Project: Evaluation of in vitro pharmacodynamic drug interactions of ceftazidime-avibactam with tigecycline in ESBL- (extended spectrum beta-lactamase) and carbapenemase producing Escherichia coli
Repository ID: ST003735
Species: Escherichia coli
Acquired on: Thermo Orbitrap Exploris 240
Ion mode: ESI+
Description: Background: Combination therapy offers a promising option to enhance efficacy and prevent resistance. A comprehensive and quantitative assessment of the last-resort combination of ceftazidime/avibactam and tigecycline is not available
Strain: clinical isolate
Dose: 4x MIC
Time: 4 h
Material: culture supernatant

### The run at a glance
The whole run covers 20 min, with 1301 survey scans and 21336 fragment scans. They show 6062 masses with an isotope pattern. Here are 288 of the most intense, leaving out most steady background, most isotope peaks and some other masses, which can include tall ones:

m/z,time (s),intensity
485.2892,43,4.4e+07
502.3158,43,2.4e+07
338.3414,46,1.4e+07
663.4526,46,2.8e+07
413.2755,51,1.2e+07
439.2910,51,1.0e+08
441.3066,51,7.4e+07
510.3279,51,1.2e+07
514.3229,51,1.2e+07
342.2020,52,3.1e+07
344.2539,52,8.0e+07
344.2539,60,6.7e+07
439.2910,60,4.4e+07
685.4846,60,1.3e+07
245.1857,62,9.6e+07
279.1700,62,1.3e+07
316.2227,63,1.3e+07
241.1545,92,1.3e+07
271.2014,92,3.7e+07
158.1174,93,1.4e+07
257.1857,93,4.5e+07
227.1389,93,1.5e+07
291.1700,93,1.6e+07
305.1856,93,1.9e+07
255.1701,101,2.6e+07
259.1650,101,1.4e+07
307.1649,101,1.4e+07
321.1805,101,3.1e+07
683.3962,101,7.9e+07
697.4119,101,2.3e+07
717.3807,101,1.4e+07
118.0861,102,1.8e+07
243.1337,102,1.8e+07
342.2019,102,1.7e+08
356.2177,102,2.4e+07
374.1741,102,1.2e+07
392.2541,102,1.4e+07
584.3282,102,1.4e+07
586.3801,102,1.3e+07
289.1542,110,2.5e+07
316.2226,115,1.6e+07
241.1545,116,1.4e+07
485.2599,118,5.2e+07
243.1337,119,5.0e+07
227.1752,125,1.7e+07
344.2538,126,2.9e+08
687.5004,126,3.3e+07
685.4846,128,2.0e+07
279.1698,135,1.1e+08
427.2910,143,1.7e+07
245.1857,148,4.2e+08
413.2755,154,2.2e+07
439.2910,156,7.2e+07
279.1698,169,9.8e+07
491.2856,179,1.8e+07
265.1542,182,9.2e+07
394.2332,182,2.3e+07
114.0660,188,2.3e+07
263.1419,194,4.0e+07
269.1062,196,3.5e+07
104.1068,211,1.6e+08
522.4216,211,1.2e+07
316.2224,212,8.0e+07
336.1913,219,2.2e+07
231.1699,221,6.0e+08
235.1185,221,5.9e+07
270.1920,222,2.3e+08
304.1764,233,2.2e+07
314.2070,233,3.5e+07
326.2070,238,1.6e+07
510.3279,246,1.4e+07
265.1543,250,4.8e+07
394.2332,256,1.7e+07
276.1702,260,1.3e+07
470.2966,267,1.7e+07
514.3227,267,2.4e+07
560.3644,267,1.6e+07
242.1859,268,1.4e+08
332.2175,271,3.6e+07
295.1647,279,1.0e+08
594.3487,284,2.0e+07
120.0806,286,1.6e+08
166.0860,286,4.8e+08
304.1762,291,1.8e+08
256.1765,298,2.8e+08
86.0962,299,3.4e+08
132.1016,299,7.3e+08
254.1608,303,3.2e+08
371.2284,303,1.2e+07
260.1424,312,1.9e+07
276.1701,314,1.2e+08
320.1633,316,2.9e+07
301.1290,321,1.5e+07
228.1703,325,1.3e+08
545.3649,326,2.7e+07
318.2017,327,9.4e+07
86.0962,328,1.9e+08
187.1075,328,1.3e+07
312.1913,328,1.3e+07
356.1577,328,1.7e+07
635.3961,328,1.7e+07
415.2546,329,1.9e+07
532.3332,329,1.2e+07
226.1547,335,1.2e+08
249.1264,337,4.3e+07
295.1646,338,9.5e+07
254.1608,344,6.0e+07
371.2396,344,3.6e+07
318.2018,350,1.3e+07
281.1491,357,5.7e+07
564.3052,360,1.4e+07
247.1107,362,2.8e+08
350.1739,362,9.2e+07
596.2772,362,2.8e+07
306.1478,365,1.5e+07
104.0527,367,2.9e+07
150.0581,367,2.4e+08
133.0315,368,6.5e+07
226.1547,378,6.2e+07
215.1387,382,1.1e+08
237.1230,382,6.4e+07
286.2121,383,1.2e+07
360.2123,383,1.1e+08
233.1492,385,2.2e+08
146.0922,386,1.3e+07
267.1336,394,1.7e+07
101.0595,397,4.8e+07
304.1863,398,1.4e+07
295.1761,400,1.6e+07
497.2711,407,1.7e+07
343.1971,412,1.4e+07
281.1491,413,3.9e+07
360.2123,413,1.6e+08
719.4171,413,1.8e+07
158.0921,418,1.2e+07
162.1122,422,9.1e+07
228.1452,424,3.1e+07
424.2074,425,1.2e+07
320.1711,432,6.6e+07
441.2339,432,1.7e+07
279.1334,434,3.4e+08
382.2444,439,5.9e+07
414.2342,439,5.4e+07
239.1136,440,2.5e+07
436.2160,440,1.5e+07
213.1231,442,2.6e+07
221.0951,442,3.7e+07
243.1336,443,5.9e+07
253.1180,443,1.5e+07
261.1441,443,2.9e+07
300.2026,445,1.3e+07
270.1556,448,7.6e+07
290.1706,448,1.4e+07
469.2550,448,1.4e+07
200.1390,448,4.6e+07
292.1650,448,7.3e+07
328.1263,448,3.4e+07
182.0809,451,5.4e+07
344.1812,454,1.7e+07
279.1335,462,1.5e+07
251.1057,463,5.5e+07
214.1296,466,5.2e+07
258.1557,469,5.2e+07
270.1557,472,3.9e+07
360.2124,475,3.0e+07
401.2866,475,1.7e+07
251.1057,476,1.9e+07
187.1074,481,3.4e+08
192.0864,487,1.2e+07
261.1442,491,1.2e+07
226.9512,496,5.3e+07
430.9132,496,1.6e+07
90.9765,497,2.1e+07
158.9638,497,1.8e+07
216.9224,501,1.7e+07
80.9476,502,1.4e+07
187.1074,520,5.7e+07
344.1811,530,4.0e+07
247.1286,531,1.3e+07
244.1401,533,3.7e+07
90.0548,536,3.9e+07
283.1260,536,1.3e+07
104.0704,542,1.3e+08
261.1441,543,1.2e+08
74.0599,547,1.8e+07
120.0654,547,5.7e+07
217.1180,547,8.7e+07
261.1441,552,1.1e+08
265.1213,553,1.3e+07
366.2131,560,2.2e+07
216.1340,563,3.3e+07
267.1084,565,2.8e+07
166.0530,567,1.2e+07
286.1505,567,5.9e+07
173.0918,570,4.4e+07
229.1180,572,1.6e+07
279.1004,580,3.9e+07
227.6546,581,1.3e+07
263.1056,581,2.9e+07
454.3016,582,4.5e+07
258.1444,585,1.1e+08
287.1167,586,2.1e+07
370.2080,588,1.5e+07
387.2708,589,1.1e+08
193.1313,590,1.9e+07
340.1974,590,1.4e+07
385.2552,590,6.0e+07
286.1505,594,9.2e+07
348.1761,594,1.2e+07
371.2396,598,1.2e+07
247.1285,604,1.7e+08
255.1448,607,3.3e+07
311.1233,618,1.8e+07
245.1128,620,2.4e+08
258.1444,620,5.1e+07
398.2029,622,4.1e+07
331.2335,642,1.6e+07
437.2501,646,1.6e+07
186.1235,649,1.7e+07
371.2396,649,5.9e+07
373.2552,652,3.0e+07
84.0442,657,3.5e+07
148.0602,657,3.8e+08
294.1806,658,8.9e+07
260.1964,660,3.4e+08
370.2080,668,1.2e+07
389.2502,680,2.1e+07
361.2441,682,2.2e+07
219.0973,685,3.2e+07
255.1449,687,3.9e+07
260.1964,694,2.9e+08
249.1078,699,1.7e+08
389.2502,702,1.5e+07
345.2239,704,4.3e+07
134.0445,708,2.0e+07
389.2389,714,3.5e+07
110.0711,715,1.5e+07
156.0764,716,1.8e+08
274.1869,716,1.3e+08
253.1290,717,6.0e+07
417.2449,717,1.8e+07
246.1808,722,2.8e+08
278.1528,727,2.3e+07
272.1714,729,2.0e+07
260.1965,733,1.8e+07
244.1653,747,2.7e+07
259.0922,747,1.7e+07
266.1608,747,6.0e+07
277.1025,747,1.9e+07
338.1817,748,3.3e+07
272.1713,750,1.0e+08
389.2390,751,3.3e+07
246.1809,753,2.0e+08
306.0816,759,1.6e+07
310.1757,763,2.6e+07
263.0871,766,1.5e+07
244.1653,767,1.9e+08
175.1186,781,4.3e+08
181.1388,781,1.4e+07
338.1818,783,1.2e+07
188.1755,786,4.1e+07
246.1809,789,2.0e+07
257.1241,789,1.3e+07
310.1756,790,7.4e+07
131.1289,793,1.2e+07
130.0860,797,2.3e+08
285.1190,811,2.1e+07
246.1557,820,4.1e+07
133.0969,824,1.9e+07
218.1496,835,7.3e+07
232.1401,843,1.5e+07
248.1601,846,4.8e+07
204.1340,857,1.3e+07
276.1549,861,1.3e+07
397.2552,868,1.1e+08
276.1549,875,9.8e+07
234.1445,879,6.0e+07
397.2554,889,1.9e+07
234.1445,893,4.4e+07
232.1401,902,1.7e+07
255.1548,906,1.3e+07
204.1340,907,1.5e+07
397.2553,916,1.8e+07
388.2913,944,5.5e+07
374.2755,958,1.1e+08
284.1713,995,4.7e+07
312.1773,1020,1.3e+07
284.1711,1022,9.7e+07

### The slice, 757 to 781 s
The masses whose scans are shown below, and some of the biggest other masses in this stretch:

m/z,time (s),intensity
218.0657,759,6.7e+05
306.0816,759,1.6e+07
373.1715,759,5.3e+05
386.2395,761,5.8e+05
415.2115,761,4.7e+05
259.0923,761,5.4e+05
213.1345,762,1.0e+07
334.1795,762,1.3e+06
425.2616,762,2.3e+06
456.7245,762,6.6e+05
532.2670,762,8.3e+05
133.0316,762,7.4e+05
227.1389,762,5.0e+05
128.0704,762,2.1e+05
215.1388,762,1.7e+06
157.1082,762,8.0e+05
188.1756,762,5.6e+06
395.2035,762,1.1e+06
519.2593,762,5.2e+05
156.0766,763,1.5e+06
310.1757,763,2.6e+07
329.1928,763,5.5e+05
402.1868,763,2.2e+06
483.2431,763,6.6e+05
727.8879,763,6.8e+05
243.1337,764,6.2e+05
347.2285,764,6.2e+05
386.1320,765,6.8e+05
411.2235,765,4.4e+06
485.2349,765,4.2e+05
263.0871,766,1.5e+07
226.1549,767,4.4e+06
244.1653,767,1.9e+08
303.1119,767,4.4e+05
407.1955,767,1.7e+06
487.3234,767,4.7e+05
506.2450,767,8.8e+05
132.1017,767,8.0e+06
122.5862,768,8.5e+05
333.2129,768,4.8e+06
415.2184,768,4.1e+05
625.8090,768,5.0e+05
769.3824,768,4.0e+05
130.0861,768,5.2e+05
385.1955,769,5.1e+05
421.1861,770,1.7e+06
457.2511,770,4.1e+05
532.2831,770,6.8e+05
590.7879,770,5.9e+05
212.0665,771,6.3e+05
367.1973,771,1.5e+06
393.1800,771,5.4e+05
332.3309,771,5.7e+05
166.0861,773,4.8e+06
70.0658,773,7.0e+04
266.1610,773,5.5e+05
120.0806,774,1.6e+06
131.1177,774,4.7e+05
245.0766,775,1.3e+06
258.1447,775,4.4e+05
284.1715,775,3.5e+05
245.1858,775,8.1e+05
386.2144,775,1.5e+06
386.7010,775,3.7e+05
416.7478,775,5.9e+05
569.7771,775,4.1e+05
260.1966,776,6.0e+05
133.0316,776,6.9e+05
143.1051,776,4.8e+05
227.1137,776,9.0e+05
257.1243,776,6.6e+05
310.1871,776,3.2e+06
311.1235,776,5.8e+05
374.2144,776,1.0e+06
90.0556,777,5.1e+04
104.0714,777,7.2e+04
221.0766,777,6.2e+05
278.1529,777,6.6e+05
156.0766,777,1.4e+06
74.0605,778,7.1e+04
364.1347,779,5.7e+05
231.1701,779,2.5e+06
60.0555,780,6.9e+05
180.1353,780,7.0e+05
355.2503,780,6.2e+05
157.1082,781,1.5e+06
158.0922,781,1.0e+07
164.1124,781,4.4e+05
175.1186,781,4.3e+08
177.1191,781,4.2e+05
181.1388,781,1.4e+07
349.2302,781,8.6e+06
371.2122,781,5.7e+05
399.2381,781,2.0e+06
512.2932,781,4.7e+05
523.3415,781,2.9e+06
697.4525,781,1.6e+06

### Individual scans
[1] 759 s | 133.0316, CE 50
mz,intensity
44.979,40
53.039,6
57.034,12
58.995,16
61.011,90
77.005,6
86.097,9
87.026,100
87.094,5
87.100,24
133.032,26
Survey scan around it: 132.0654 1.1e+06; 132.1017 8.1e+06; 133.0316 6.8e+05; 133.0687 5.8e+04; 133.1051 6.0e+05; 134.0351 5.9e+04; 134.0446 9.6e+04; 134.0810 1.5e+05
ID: Likely formula C5H8O2S ([M+H]+, ion C5H9O2S+). The spectrum may be mixed.
Fragment ions: 133.032: precursor | 87.026: C4H7S+ (CH2O2 lost) | 77.005: C2H5OS+ (C3H4O lost) | 61.011: C2H5S+ (C3H4O2 lost) | 58.995: C2H3S+ (C3H6O2 lost) | 57.034: C3H5O+ (C2H4OS lost) | 53.039: C4H5+ (CH4O2S lost) | 44.979: CHS+ (C4H8O2 lost)
Ranked candidates for C5H8O2S [M+H]+: 3-methylsulfanyloxolan-2-one, CSC1CCOC1=O, p=0.19 | other, p=0.81

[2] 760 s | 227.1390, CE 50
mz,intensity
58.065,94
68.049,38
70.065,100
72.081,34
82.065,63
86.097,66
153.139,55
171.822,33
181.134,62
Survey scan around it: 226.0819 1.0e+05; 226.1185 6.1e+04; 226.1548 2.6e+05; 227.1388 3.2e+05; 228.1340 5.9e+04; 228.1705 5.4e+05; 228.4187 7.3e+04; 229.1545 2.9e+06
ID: Likely formula C11H18N2O3 ([M+H]+, ion C11H19N2O3+).
Fragment ions: 181.134: C10H17N2O+ (CH2O2 lost) | 153.139: C9H17N2+ (C2H2O3 lost) | 86.097: C5H12N+ (C6H7NO3 lost) | 82.065: C5H8N+ (C6H11NO3 lost) | 72.081: C4H10N+ (C7H9NO3 lost) | 70.065: C4H8N+ (C7H11NO3 lost) | 68.049: C4H6N+ (C7H13NO3 lost) | 58.065: C3H8N+ (C8H11NO3 lost)
Ranked candidates for C11H18N2O3 [M+H]+: cyclo(L-Leu-L-4-Hyp), CC(C)CC1NC(=O)C2CC(O)CN2C1=O, p=0.12 | CC(C)CC1NC(=O)C2C(O)CCN2C1=O, p=0.10 | CCC(C)C1NC(=O)C2C(O)CCN2C1=O, p=0.07 | CCC(C)C1NC(=O)C2CCC(O)N2C1=O, p=0.04 | Staphyloamide A, CCC(C)C1NC(=O)C2(O)CCCN2C1=O, p=0.04 | other, p=0.63

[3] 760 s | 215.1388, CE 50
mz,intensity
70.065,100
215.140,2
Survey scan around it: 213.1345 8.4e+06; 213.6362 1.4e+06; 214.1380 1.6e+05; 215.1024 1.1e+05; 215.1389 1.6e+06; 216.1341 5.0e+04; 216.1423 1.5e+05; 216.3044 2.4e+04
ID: Best ion formula, uncertain: C10H19N2O3+. Class: Carboxylic acids and derivatives.
Fragment ions: 215.140: precursor | 70.065: C4H8N+ (C6H11NO3 lost)

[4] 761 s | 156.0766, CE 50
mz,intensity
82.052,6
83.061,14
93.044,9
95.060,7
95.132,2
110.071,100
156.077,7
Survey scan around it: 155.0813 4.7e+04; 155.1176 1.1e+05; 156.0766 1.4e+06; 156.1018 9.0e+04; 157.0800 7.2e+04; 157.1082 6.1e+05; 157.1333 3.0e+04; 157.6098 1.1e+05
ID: Neutral formula C6H9N3O2 ([M+H]+); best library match histidine, SMILES NC(Cc1cnc[nH]1)C(=O)O.
Fragment ions: 156.077: precursor | 110.071: C5H8N3+ histidine immonium | 95.060: C5H7N2+ (CH3NO2 lost) | 93.044: C5H5N2+ (CH5NO2 lost) | 83.061: C4H7N2+ from *Cc1cnc[nH]1

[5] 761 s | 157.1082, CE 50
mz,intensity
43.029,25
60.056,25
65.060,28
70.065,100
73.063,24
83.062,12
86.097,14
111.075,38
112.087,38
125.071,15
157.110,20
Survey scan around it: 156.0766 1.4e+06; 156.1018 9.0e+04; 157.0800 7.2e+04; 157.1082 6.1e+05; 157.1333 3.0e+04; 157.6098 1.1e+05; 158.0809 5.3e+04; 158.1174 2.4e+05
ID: The ion is C6H13N4O+.
Fragment ions: 157.110: precursor | 112.087: C5H10N3+ (CH3NO lost) | 86.097: C5H12N+ (CHN3O lost) | 70.065: C4H8N+ (C2H5N3O lost)

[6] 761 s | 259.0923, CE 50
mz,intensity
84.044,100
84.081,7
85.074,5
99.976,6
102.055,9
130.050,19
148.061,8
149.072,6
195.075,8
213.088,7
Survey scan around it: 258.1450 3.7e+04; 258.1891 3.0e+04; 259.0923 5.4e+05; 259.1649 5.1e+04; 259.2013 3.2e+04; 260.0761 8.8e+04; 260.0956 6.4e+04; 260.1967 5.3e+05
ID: The ion is C10H15N2O6+.
Fragment ions: 195.075: C9H11N2O3+ (CH2O2 + H2O lost) | 148.061: C5H10NO4+ (C5H5NO2 lost) | 130.050: C5H8NO3+ (C5H7NO3 lost) | 102.055: C4H8NO2+ (C6H7NO4 lost) | 84.081: C5H10N+ (C5H5NO6 lost) | 84.044: C4H6NO+ (C6H9NO5 lost)

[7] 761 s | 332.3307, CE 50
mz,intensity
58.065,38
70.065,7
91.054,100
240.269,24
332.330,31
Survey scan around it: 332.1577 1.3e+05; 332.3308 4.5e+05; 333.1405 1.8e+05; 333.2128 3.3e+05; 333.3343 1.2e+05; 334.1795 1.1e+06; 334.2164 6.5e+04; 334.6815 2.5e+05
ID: [M]+ of C23H42N: Benzyl-dimethyl-tetradecylammonium, CCCCCCCCCCCCCC[N+](C)(C)Cc1ccccc1, or an isomer much like it. Class: Benzene and substituted derivatives.
Fragment ions: 332.330: precursor | 240.269: C16H34N+ (C7H8 lost) | 91.054: C7H7+ | 70.065: C4H8N+ | 58.065: C3H8N+

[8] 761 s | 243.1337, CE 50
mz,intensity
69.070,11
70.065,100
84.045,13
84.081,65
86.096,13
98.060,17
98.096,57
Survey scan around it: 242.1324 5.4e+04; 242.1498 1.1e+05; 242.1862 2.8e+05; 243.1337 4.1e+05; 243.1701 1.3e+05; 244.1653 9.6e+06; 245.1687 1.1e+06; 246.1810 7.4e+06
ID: Likely formula C11H18N2O4 ([M+H]+, ion C11H19N2O4+). Class: Carboxylic acids and derivatives.
Fragment ions: 98.096: C6H12N+ (C5H7NO4 lost) | 98.060: C5H8NO+ (C6H11NO3 lost) | 86.096: C5H12N+ (C6H7NO4 lost) | 84.081: C5H10N+ (C6H9NO4 lost) | 84.045: C4H6NO+ (C7H13NO3 lost) | 70.065: C4H8N+ (C7H11NO4 lost) | 69.070: C5H9+ (C6H10N2O4 lost)

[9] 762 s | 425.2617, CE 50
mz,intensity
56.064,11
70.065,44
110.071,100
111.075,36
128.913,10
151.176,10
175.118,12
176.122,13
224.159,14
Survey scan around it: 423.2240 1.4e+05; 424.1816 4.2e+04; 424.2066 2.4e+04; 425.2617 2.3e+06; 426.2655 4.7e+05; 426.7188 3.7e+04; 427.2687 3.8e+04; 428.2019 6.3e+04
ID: Likely formula C18H32N8O4 ([M+H]+, ion C18H33N8O4+).
Fragment ions: 175.118: C6H15N4O2+ | 110.071: C5H8N3+ | 70.065: C4H8N+

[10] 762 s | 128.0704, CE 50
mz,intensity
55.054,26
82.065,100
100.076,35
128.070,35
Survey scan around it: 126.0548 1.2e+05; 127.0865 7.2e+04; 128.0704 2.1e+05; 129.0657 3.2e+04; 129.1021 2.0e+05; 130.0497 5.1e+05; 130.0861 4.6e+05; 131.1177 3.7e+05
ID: The ion is C6H10NO2+.
Fragment ions: 128.070: precursor | 100.076: C5H10NO+ (CO lost) | 82.065: C5H8N+ (CH2O2 lost) | 55.054: C4H7+ (C2H3NO2 lost)
Ranked candidates: O=C(O)C1=NCCCC1 as [M+H]+, p=0.31 | Isoguvacine, O=C(O)C1=CCNCC1 as [M+H]+, p=0.07 | O=C(O)C1CCC(O)CN1 as [M+H-H2O]+, p=0.04 | 4-Methylene-proline, C=C1CNC(C(=O)O)C1 as [M+H]+, p=0.04 | other, p=0.54

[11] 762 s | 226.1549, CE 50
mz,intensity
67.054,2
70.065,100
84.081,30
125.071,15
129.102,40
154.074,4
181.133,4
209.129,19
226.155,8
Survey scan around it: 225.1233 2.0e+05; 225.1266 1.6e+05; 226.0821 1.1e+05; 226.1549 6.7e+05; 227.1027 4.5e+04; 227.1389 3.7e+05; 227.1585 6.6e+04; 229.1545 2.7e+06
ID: The ion is C11H20N3O2+.
Fragment ions: 226.155: precursor | 209.129: C11H17N2O2+ (NH3 lost) | 129.102: C6H13N2O+ (C5H7NO lost) | 125.071: C6H9N2O+ (C5H11NO lost) | 84.081: C5H10N+ (C6H10N2O2 lost) | 70.065: C4H8N+ (C7H12N2O2 lost)

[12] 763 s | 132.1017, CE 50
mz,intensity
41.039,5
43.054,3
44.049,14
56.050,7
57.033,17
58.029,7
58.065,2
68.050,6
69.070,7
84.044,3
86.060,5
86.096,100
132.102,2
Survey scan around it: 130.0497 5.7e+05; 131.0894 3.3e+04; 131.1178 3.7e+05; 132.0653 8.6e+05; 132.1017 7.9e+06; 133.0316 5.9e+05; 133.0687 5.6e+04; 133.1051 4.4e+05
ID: C6H13NO2, [M+H]+: Leucine or an isomer (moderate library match). CC(C)CC(N)C(=O)O Alternative with the same formula: Norleucine (CCCCC(N)C(=O)O).
Fragment ions: 132.102: precursor | 86.096: C5H12N+ (CH2O2 lost) | 69.070: C5H9+ (CH5NO2 lost) | 44.049: C2H6N+ (C4H8O2 lost) | 43.054: C3H7+ (C3H7NO2 lost) | 41.039: C3H5+ (C3H9NO2 lost)

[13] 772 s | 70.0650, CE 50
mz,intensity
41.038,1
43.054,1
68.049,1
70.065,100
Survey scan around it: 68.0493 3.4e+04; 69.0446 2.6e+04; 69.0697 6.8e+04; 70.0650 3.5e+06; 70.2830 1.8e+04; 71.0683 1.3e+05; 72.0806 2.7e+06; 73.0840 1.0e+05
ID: The ion is C4H8N+. May be an in-source fragment.
Fragment ions: 70.065: precursor | 43.054: C3H7+ (HCN lost) | 41.038: C3H5+ (CH3N lost)

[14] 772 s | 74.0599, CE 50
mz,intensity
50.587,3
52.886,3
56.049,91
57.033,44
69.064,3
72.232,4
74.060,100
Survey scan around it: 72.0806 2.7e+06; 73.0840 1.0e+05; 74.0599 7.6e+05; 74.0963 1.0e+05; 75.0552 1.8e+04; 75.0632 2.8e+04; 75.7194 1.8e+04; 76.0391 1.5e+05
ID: The ion is C3H8NO+.
Fragment ions: 74.060: precursor | 57.033: C3H5O+ (NH3 lost) | 56.049: C3H6N+ (H2O lost)
Ranked candidates for C3H7NO [M+H]+: 2-aminoprop-2-en-1-ol, C=C(N)CO, p=0.28 | Propanamide, CCC(N)=O, p=0.13 | Aminoacetone, CC(=O)CN, p=0.09 | N-Methylacetamide, CNC(C)=O, p=0.09 | 3-aminoprop-2-en-1-ol, NC=CCO, p=0.07 | other, p=0.34

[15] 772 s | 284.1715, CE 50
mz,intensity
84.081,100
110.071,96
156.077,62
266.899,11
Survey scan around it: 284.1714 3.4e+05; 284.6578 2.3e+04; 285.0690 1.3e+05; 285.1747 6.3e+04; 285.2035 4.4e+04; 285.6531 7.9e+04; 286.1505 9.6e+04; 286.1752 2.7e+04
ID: [M+H]+ of C12H21N5O3; probably lysylhistidine, NCCCCC(N)C(=O)NC(Cc1cnc[nH]1)C(=O)O or a near isomer. Class: Carboxylic acids and derivatives.
Fragment ions: 156.077: C6H10N3O2+ (C6H12N2O lost) | 110.071: C5H8N3+ (C7H14N2O3 lost) | 84.081: C5H10N+

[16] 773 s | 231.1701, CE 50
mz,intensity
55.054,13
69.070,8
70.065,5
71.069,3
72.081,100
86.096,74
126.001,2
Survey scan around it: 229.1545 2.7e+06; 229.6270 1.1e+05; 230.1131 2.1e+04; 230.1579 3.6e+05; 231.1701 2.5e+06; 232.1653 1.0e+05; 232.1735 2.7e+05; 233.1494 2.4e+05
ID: [M+H]+ of C11H22N2O3; a weak lead is ValylIsoleucine, CCC(C)C(NC(=O)C(N)C(C)C)C(=O)O or something close to it.
Fragment ions: 86.096: C5H12N+ (C6H11NO3 lost) | 72.081: C4H10N+ (C7H13NO3 lost) | 70.065: C4H8N+ (C7H15NO3 lost) | 69.070: C5H9+ (C6H14N2O3 lost) | 55.054: C4H7+ (C7H16N2O3 lost)

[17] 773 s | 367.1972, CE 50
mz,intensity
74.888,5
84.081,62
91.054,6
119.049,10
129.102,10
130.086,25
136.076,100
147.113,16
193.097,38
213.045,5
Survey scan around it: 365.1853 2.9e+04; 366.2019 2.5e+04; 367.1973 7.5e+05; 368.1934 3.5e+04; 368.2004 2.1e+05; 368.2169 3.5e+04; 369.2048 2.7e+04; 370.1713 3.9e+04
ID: Likely formula C17H26N4O5 ([M+H]+, ion C17H27N4O5+).
Fragment ions: 193.097: C10H13N2O2+ (C7H14N2O3 lost) | 147.113: C6H15N2O2+ | 136.076: C8H10NO+ | 130.086: C6H12NO2+ | 129.102: C6H13N2O+ | 119.049: C8H7O+ | 91.054: C7H7+ | 84.081: C5H10N+
Ranked candidates for C17H26N4O5 [M+H]+: Gly-Tyr-Lys, NCCCCC(NC(=O)C(Cc1ccc(O)cc1)NC(=O)CN)C(=O)O, p=0.48 | tyrosylglycyllysine, NCCCCC(NC(=O)CNC(=O)C(N)Cc1ccc(O)cc1)C(=O)O, p=0.05 | other, p=0.47

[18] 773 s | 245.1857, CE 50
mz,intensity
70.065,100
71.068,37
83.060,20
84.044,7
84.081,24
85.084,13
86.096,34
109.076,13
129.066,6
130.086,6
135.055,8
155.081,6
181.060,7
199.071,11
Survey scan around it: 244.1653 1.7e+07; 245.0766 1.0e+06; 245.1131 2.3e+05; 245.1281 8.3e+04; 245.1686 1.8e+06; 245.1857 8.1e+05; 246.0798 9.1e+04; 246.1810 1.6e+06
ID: Likely formula C12H24N2O3 ([M+H]+, ion C12H25N2O3+).
Fragment ions: 130.086: C6H12NO2+ (C6H13NO lost) | 129.066: C5H9N2O2+ (C7H16O lost) | 109.076: C6H9N2+ | 86.096: C5H12N+ (C7H13NO3 lost) | 84.081: C5H10N+ (C7H15NO3 lost) | 84.044: C4H6NO+ (C8H19NO2 lost) | 83.060: C4H7N2+ (C8H18O3 lost) | 70.065: C4H8N+ (C8H17NO3 lost)

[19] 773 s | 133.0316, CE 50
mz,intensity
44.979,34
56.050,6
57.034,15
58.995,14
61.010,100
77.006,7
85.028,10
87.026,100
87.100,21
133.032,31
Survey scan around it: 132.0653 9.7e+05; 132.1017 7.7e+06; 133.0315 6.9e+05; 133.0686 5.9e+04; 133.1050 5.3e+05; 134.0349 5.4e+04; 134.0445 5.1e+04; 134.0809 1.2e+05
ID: The ion is C5H9O2S+.
Fragment ions: 133.032: precursor | 87.026: C4H7S+ (CH2O2 lost) | 85.028: C4H5O2+ (CH4S lost) | 77.006: C2H5OS+ (C3H4O lost) | 61.010: C2H5S+ (C3H4O2 lost) | 58.995: C2H3S+ (C3H6O2 lost) | 57.034: C3H5O+ (C2H4OS lost) | 44.979: CHS+ (C4H8O2 lost)

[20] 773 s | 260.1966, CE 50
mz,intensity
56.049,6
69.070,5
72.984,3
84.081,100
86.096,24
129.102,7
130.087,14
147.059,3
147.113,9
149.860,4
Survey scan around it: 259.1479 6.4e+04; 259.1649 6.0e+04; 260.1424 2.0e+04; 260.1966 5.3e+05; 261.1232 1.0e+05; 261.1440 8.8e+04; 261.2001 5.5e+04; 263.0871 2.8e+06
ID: Level 2: H-Lys-Leu-OH | C12H25N3O3 | [M+H]+ | CC(C)CC(NC(=O)C(N)CCCCN)C(=O)O Ambiguous: Lysyl-Isoleucine (CCC(C)C(NC(=O)C(N)CCCCN)C(=O)O) fits too.
Fragment ions: 147.113: C6H15N2O2+ (C6H11NO lost) | 130.087: C6H12NO2+ (C6H14N2O lost) | 129.102: C6H13N2O+ (C6H13NO2 lost) | 86.096: C5H12N+ (C7H14N2O3 lost) | 84.081: C5H10N+ (C7H16N2O3 lost) | 56.049: C3H6N+

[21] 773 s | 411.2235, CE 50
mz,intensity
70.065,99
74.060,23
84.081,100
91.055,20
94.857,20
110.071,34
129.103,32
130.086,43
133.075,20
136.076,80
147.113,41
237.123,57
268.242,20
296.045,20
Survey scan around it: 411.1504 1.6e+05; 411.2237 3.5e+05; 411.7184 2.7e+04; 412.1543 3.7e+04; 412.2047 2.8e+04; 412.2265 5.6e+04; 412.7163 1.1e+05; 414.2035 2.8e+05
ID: Likely formula C19H30N4O6 ([M+H]+, ion C19H31N4O6+).
Fragment ions: 237.123: C12H17N2O3+ (C7H14N2O3 lost) | 147.113: C6H15N2O2+ | 136.076: C8H10NO+ | 133.075: C8H9N2+ | 130.086: C6H12NO2+ | 129.103: C6H13N2O+ | 110.071: C5H8N3+ | 91.055: C7H7+ | 84.081: C5H10N+ | 74.060: C3H8NO+ | 70.065: C4H8N+
Ranked candidates for C19H30N4O6 [M+H]+: Thr-Tyr-Lys, CC(O)C(N)C(=O)NC(Cc1ccc(O)cc1)C(=O)NC(CCCCN)C(=O)O, p=0.52 | other, p=0.48

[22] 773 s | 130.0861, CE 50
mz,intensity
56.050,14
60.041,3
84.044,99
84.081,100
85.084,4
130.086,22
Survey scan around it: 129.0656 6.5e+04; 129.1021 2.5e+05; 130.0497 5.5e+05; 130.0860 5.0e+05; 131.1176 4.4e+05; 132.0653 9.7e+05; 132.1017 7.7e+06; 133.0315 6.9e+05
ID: The ion is C6H12NO2+. Class: Carboxylic acids and derivatives. May be an in-source fragment.
Fragment ions: 130.086: precursor | 84.081: C5H10N+ (CH2O2 lost) | 84.044: C4H6NO+ (C2H6O lost) | 56.050: C3H6N+ (C3H6O2 lost)

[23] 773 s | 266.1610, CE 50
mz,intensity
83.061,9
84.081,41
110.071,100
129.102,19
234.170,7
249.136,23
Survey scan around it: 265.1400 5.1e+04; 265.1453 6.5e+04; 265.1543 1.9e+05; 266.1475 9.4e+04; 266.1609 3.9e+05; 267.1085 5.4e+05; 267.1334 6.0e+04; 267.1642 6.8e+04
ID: The ion is C12H20N5O2+.
Fragment ions: 129.102: C6H13N2O+ (C6H7N3O lost) | 110.071: C5H8N3+ (C7H12N2O2 lost) | 84.081: C5H10N+ (C7H10N4O2 lost) | 83.061: C4H7N2+ (C8H13N3O2 lost)

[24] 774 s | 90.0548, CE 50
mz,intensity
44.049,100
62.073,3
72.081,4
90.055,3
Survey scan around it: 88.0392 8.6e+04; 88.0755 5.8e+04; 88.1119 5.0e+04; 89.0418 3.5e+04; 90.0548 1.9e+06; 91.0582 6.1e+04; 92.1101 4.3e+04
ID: Likely formula C3H7NO2 ([M+H]+, ion C3H8NO2+). Class: Carboxylic acids and derivatives.
Fragment ions: 90.055: precursor | 44.049: C2H6N+ (CH2O2 lost)
Ranked candidates for C3H7NO2 [M+H]+: Alanine, CC(N)C(=O)O, p=0.22 | Sarcosine, CNCC(=O)O, p=0.06 | other, p=0.72

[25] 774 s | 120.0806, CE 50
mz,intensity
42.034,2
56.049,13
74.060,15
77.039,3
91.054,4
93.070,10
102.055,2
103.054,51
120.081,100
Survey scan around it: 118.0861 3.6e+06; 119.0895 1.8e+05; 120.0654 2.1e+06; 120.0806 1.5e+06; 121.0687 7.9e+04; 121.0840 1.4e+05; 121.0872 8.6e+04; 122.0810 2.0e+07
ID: The ion is C8H10N+. May be an in-source fragment.
Fragment ions: 120.081: precursor | 103.054: C8H7+ (NH3 lost) | 93.070: C7H9+ (HCN lost) | 91.054: C7H7+ (CH3N lost) | 77.039: C6H5+ (C2H5N lost) | 56.049: C3H6N+ (C5H4 lost)

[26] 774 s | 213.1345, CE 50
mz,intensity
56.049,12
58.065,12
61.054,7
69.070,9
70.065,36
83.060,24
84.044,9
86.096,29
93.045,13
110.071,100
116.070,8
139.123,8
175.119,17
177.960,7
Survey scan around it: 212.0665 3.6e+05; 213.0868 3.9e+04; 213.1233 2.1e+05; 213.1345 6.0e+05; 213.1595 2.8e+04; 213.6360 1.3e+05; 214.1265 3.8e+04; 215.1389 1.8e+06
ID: Likely formula C9H16N4O2 ([M+H]+, ion C9H17N4O2+). Class: Carboxylic acids and derivatives.
Fragment ions: 175.119: C6H15N4O2+ (C3H2 lost) | 139.123: C8H15N2+ (CH2N2O2 lost) | 116.070: C5H10NO2+ (C4H7N3 lost) | 110.071: C5H8N3+ (C4H9NO2 lost) | 93.045: C5H5N2+ (C4H12N2O2 lost) | 86.096: C5H12N+ (C4H5N3O2 lost) | 84.044: C4H6NO+ (C5H11N3O lost) | 83.060: C4H7N2+ (C5H10N2O2 lost) | 70.065: C4H8N+ (C5H9N3O2 lost) | 69.070: C5H9+ (C4H8N4O2 lost) | 58.065: C3H8N+ (C6H9N3O2 lost) | 56.049: C3H6N+ (C6H11N3O2 lost)
Ranked candidates for C9H16N4O2 [M+H]+: 3-aminopropyl (2S)-2-amino-3-(1H-imidazol-5-yl)propanoate, NCCCOC(=O)C(N)Cc1cnc[nH]1, p=0.13 | NC(Cc1cnc[nH]1)C(=O)NCCCO (in silico), p=0.06 | other, p=0.81

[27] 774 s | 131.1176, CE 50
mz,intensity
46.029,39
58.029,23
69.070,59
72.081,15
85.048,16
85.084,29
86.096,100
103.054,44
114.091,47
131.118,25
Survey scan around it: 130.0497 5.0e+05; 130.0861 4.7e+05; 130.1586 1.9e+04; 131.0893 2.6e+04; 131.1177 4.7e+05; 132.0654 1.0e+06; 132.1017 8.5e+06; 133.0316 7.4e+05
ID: Likely formula C6H14N2O ([M+H]+, ion C6H15N2O+).
Fragment ions: 131.118: precursor | 114.091: C6H12NO+ (NH3 lost) | 86.096: C5H12N+ (CH3NO lost) | 72.081: C4H10N+ (C2H5NO lost) | 69.070: C5H9+ (CH6N2O lost) | 58.029: C2H4NO+ (C4H11N lost) | 46.029: CH4NO+ (C5H11N lost)
Ranked candidates for C6H14N2O [M+H]+: N-(5-aminopentyl)formamide, NCCCCCNC=O, p=0.45 | other, p=0.55

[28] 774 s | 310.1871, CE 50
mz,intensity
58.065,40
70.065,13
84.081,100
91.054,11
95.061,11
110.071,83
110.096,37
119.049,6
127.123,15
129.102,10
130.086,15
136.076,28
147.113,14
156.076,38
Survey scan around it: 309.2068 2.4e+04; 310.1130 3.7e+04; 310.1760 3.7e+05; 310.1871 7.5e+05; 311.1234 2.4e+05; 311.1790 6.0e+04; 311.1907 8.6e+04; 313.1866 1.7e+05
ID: Level 4: C14H23N5O3 | [M+H]+.
Fragment ions: 156.076: C6H10N3O2+ (C8H14N2O lost) | 147.113: C6H15N2O2+ (C8H9N3O lost) | 136.076: C8H10NO+ (C6H14N4O2 lost) | 130.086: C6H12NO2+ (C8H12N4O lost) | 129.102: C6H13N2O+ (C8H11N3O2 lost) | 127.123: C7H15N2+ (C7H9N3O3 lost) | 119.049: C8H7O+ (C6H17N5O2 lost) | 110.096: C7H12N+ | 110.071: C5H8N3+ | 95.061: C5H7N2+ | 91.054: C7H7+ | 84.081: C5H10N+ | 70.065: C4H8N+ | 58.065: C3H8N+

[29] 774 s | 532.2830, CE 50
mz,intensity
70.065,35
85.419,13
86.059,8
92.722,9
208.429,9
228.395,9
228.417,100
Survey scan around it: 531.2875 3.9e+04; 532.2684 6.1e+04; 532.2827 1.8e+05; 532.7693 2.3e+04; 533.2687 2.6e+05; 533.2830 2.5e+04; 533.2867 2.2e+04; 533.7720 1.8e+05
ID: Best ion formula, uncertain: C20H38N9O8+. A better scan would help confirm this. Much of the strong signal is not assigned to this ion.

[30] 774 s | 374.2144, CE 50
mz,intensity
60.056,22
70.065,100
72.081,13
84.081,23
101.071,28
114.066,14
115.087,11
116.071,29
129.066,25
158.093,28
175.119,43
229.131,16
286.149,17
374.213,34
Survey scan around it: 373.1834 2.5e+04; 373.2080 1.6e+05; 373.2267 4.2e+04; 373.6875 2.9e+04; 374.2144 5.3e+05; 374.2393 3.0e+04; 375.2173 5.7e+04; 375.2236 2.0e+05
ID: Likely formula C14H27N7O5 ([M+H]+, ion C14H28N7O5+).
Fragment ions: 374.213: precursor | 175.119: C6H15N4O2+ (C8H13N3O3 lost) | 158.093: C6H12N3O2+ | 129.066: C5H9N2O2+ | 116.071: C5H10NO2+ | 115.087: C5H11N2O+ | 114.066: C4H8N3O+ | 101.071: C4H9N2O+ | 84.081: C5H10N+ | 72.081: C4H10N+ | 70.065: C4H8N+

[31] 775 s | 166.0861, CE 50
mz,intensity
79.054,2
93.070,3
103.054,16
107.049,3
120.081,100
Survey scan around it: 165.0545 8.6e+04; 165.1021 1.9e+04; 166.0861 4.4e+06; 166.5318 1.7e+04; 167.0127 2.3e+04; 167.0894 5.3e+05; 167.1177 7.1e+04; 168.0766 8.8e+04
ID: Neutral formula C9H11NO2 ([M+H]+); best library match Phenylalanine, SMILES NC(Cc1ccccc1)C(=O)O.
Fragment ions: 120.081: C8H10N+ (CH2O2 lost) | 107.049: C7H7O+ (C2H5NO lost) | 103.054: C8H7+ (CH5NO2 lost) | 93.070: C7H9+ (C2H3NO2 lost) | 79.054: C6H7+ (C3H5NO2 lost)

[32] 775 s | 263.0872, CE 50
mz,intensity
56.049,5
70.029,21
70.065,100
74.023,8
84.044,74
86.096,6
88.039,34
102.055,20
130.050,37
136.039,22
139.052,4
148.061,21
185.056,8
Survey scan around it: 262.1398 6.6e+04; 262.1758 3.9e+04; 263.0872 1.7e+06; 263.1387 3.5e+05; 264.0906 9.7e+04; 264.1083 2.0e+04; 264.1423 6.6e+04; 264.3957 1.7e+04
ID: Likely formula C9H14N2O7 ([M+H]+, ion C9H15N2O7+).
Fragment ions: 185.056: C7H9N2O4+ (C2H6O3 lost) | 148.061: C5H10NO4+ (C4H5NO3 lost) | 136.039: C7H6NO2+ | 130.050: C5H8NO3+ (C4H7NO4 lost) | 102.055: C4H8NO2+ (C5H7NO5 lost) | 88.039: C3H6NO2+ (C6H9NO5 lost) | 86.096: C5H12N+ (C4H3NO7 lost) | 84.044: C4H6NO+ (C5H9NO6 lost) | 74.023: C2H4NO2+ (C7H11NO5 lost) | 70.065: C4H8N+ (C5H7NO7 lost) | 70.029: C3H4NO+ (C6H11NO6 lost) | 56.049: C3H6N+
Ranked candidates for C9H14N2O7 [M+H]+: beta-Asp-Glu, NC(CC(=O)NC(CCC(=O)O)C(=O)O)C(=O)O, p=0.25 | Glutamylaspartate, NC(CCC(=O)NC(CC(=O)O)C(=O)O)C(=O)O, p=0.07 | Asp-Glu, NC(CC(=O)O)C(=O)NC(CCC(=O)O)C(=O)O, p=0.05 | NC(CCC(=O)O)C(=O)NC(CC(=O)O)C(=O)O, p=0.03 | other, p=0.60

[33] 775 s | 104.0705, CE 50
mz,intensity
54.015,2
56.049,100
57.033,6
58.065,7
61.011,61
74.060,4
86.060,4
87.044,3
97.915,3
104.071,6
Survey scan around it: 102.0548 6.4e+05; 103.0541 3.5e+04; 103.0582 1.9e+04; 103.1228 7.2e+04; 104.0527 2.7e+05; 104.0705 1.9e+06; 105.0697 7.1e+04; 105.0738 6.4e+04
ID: Likely formula C4H9NO2 ([M+H]+, ion C4H10NO2+).
Fragment ions: 104.071: precursor | 74.060: C3H8NO+ (CH2O lost) | 58.065: C3H8N+ (CH2O2 lost) | 57.033: C3H5O+ (CH5NO lost) | 56.049: C3H6N+ (CH4O2 lost)
Ranked candidates for C4H9NO2 [M+H]+: (3-aminooxetan-3-yl)methanol, NC1(CO)COC1, p=0.11 | other, p=0.89

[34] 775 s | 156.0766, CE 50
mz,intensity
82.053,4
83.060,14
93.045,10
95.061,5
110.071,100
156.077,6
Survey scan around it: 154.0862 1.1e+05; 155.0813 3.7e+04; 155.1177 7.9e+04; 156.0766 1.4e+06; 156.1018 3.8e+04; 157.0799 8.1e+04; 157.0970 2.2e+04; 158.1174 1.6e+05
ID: Putatively histidine (C6H9N3O2, [M+H]+): NC(Cc1cnc[nH]1)C(=O)O.
Fragment ions: 156.077: precursor | 110.071: C5H8N3+ histidine immonium | 95.061: C5H7N2+ (CH3NO2 lost) | 93.045: C5H5N2+ (CH5NO2 lost) | 83.060: C4H7N2+ from *Cc1cnc[nH]1

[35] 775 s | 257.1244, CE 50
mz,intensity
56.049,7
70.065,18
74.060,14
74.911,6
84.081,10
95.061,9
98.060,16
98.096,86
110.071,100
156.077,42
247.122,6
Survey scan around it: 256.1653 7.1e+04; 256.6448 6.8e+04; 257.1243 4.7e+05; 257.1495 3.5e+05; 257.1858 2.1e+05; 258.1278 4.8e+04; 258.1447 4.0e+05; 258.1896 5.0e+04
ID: Likely formula C10H16N4O4 ([M+H]+, ion C10H17N4O4+).
Fragment ions: 156.077: C6H10N3O2+ (C4H7NO2 lost) | 110.071: C5H8N3+ (C5H9NO4 lost) | 98.096: C6H12N+ (C4H5N3O4 lost) | 98.060: C5H8NO+ (C5H9N3O3 lost) | 95.061: C5H7N2+ (C5H10N2O4 lost) | 84.081: C5H10N+ (C5H7N3O4 lost) | 74.060: C3H8NO+ (C7H9N3O3 lost) | 70.065: C4H8N+ (C6H9N3O4 lost) | 56.049: C3H6N+
Ranked candidates for C10H16N4O4 [M+H]+: Thr-His, CC(O)C(N)C(=O)NC(Cc1cnc[nH]1)C(=O)O, p=0.23 | other, p=0.77

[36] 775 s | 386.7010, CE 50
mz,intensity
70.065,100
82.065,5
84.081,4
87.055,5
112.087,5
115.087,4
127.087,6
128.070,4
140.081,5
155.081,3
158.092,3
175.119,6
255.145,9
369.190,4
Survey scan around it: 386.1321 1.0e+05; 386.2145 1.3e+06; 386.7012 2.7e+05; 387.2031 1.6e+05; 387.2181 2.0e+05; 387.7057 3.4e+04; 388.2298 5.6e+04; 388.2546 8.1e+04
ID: Low-mass fragments fit 140.081 C6H10N3O+, 127.087 C6H11N2O+, 70.065 C4H8N+. Often a marker: 70.065 (proline immonium); isomers are possible. The spectrum may be mixed.

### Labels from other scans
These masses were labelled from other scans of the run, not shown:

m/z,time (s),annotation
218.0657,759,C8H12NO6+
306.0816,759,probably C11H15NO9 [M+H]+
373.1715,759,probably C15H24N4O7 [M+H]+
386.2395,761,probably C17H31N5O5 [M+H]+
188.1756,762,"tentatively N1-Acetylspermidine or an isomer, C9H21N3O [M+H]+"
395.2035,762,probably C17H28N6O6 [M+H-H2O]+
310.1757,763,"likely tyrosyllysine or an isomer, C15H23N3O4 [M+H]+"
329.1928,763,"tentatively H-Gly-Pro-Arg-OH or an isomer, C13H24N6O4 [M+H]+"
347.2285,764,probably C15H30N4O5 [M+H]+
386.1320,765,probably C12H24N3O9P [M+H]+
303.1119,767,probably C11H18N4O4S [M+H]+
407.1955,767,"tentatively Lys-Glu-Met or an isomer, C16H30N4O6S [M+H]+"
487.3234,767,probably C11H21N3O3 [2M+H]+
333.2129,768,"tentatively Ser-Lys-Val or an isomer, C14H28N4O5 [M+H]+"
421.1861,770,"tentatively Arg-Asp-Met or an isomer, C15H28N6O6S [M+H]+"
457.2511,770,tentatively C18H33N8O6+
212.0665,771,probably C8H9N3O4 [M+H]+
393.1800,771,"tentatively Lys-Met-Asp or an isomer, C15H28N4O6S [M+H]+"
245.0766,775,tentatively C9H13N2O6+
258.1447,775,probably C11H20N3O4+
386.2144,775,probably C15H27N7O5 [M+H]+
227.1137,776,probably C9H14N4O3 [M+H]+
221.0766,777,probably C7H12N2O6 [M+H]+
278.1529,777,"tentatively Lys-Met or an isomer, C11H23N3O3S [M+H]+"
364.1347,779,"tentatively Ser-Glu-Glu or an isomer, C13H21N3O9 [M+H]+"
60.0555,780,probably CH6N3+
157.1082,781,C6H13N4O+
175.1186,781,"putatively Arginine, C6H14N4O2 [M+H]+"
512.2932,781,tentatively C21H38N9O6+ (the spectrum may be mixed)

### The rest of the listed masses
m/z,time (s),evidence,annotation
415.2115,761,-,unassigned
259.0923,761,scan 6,C10H15N2O6+
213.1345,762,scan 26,probably C9H16N4O2 [M+H]+
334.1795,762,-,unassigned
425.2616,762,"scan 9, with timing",probably [2M+H]+ of the molecule that gives 213.1345 (C9H16N4O2)
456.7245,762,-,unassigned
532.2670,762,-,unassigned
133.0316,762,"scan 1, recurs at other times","probably C5H8O2S [M+H]+ (the spectrum may be mixed) (perhaps background, or a peak's tail)"
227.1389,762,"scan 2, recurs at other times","probably C11H18N2O3 [M+H]+ (perhaps background, or a peak's tail)"
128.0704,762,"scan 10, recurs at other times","C6H10NO2+ (perhaps background, or a peak's tail)"
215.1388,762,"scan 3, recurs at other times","tentatively C10H19N2O3+ (perhaps background, or a peak's tail)"
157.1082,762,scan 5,C6H13N4O+
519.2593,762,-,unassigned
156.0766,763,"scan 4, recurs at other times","putatively histidine, C6H9N3O2 [M+H]+ (perhaps background, or a peak's tail)"
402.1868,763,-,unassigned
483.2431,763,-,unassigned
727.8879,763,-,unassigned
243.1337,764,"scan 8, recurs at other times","probably C11H18N2O4 [M+H]+ (perhaps background, or a peak's tail)"
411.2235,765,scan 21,probably C19H30N4O6 [M+H]+
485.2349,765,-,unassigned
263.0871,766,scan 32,probably C9H14N2O7 [M+H]+
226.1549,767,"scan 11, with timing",probably [M+H-H2O]+ of the molecule that gives 487.3234 (C11H21N3O3)
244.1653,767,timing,probably [M+H]+ of the molecule that gives 487.3234 (C11H21N3O3)
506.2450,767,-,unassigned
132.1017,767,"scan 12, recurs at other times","tentatively Leucine or an isomer, C6H13NO2 [M+H]+ (perhaps background, or a peak's tail)"
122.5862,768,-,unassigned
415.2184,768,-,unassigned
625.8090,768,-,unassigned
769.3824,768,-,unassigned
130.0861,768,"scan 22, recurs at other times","C6H12NO2+ (perhaps background, or a peak's tail)"
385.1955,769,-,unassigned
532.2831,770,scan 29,tentatively C20H38N9O8+ (the spectrum may be mixed)
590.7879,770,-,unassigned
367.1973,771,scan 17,probably C17H26N4O5 [M+H]+
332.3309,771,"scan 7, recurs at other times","Benzyl-dimethyl-tetradecylammonium or an isomer, C23H42N [M]+, usually a lab contaminant (perhaps background, or a peak's tail)"
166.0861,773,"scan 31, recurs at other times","putatively Phenylalanine, C9H11NO2 [M+H]+ (perhaps background, or a peak's tail)"
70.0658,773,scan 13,C4H8N+
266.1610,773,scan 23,C12H20N5O2+
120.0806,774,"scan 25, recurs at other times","C8H10N+ (perhaps background, or a peak's tail)"
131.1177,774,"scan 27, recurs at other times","probably C6H14N2O [M+H]+ (perhaps background, or a peak's tail)"
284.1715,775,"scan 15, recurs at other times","likely lysylhistidine or an isomer, C12H21N5O3 [M+H]+ (perhaps background, or a peak's tail)"
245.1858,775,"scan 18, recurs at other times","probably C12H24N2O3 [M+H]+ (perhaps background, or a peak's tail)"
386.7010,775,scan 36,unassigned
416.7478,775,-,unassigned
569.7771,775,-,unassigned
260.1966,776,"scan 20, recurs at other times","putatively H-Lys-Leu-OH or an isomer, C12H25N3O3 [M+H]+ (perhaps background, or a peak's tail)"
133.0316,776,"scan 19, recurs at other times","C5H9O2S+ (perhaps background, or a peak's tail)"
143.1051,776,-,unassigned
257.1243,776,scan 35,probably C10H16N4O4 [M+H]+
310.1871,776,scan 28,probably C14H23N5O3 [M+H]+
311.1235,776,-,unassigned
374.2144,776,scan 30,probably C14H27N7O5 [M+H]+
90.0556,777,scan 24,probably C3H7NO2 [M+H]+
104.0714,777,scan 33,probably C4H9NO2 [M+H]+
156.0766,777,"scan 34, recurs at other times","putatively histidine, C6H9N3O2 [M+H]+ (perhaps background, or a peak's tail)"
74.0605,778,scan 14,C3H8NO+
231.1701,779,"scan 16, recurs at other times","tentatively ValylIsoleucine or an isomer, C11H22N2O3 [M+H]+ (perhaps background, or a peak's tail)"
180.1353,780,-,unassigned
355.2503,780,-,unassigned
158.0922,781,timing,probably [M+H-NH3]+ of the molecule that gives 175.1186 (putatively Arginine)
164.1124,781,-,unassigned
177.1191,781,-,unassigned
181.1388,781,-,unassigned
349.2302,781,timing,probably [2M+H]+ of the molecule that gives 175.1186 (putatively Arginine)
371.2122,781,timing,probably [2M+Na]+ of the molecule that gives 175.1186 (putatively Arginine)
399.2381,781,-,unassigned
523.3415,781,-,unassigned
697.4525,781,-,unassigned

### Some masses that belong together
- At 762 s, 2 masses probably come from one molecule, C9H16N4O2: 213.1345 [M+H]+ and 425.2616 [2M+H]+.
- At 767 s, 3 masses probably come from one molecule, C11H21N3O3: 487.3234 [2M+H]+, 244.1653 [M+H]+ and 226.1549 [M+H-H2O]+.
- At 781 s, 4 masses probably come from one molecule, putatively Arginine (C6H14N4O2): 175.1186 [M+H]+, 349.2302 [2M+H]+, 371.2122 [2M+Na]+ and 158.0922 [M+H-NH3]+.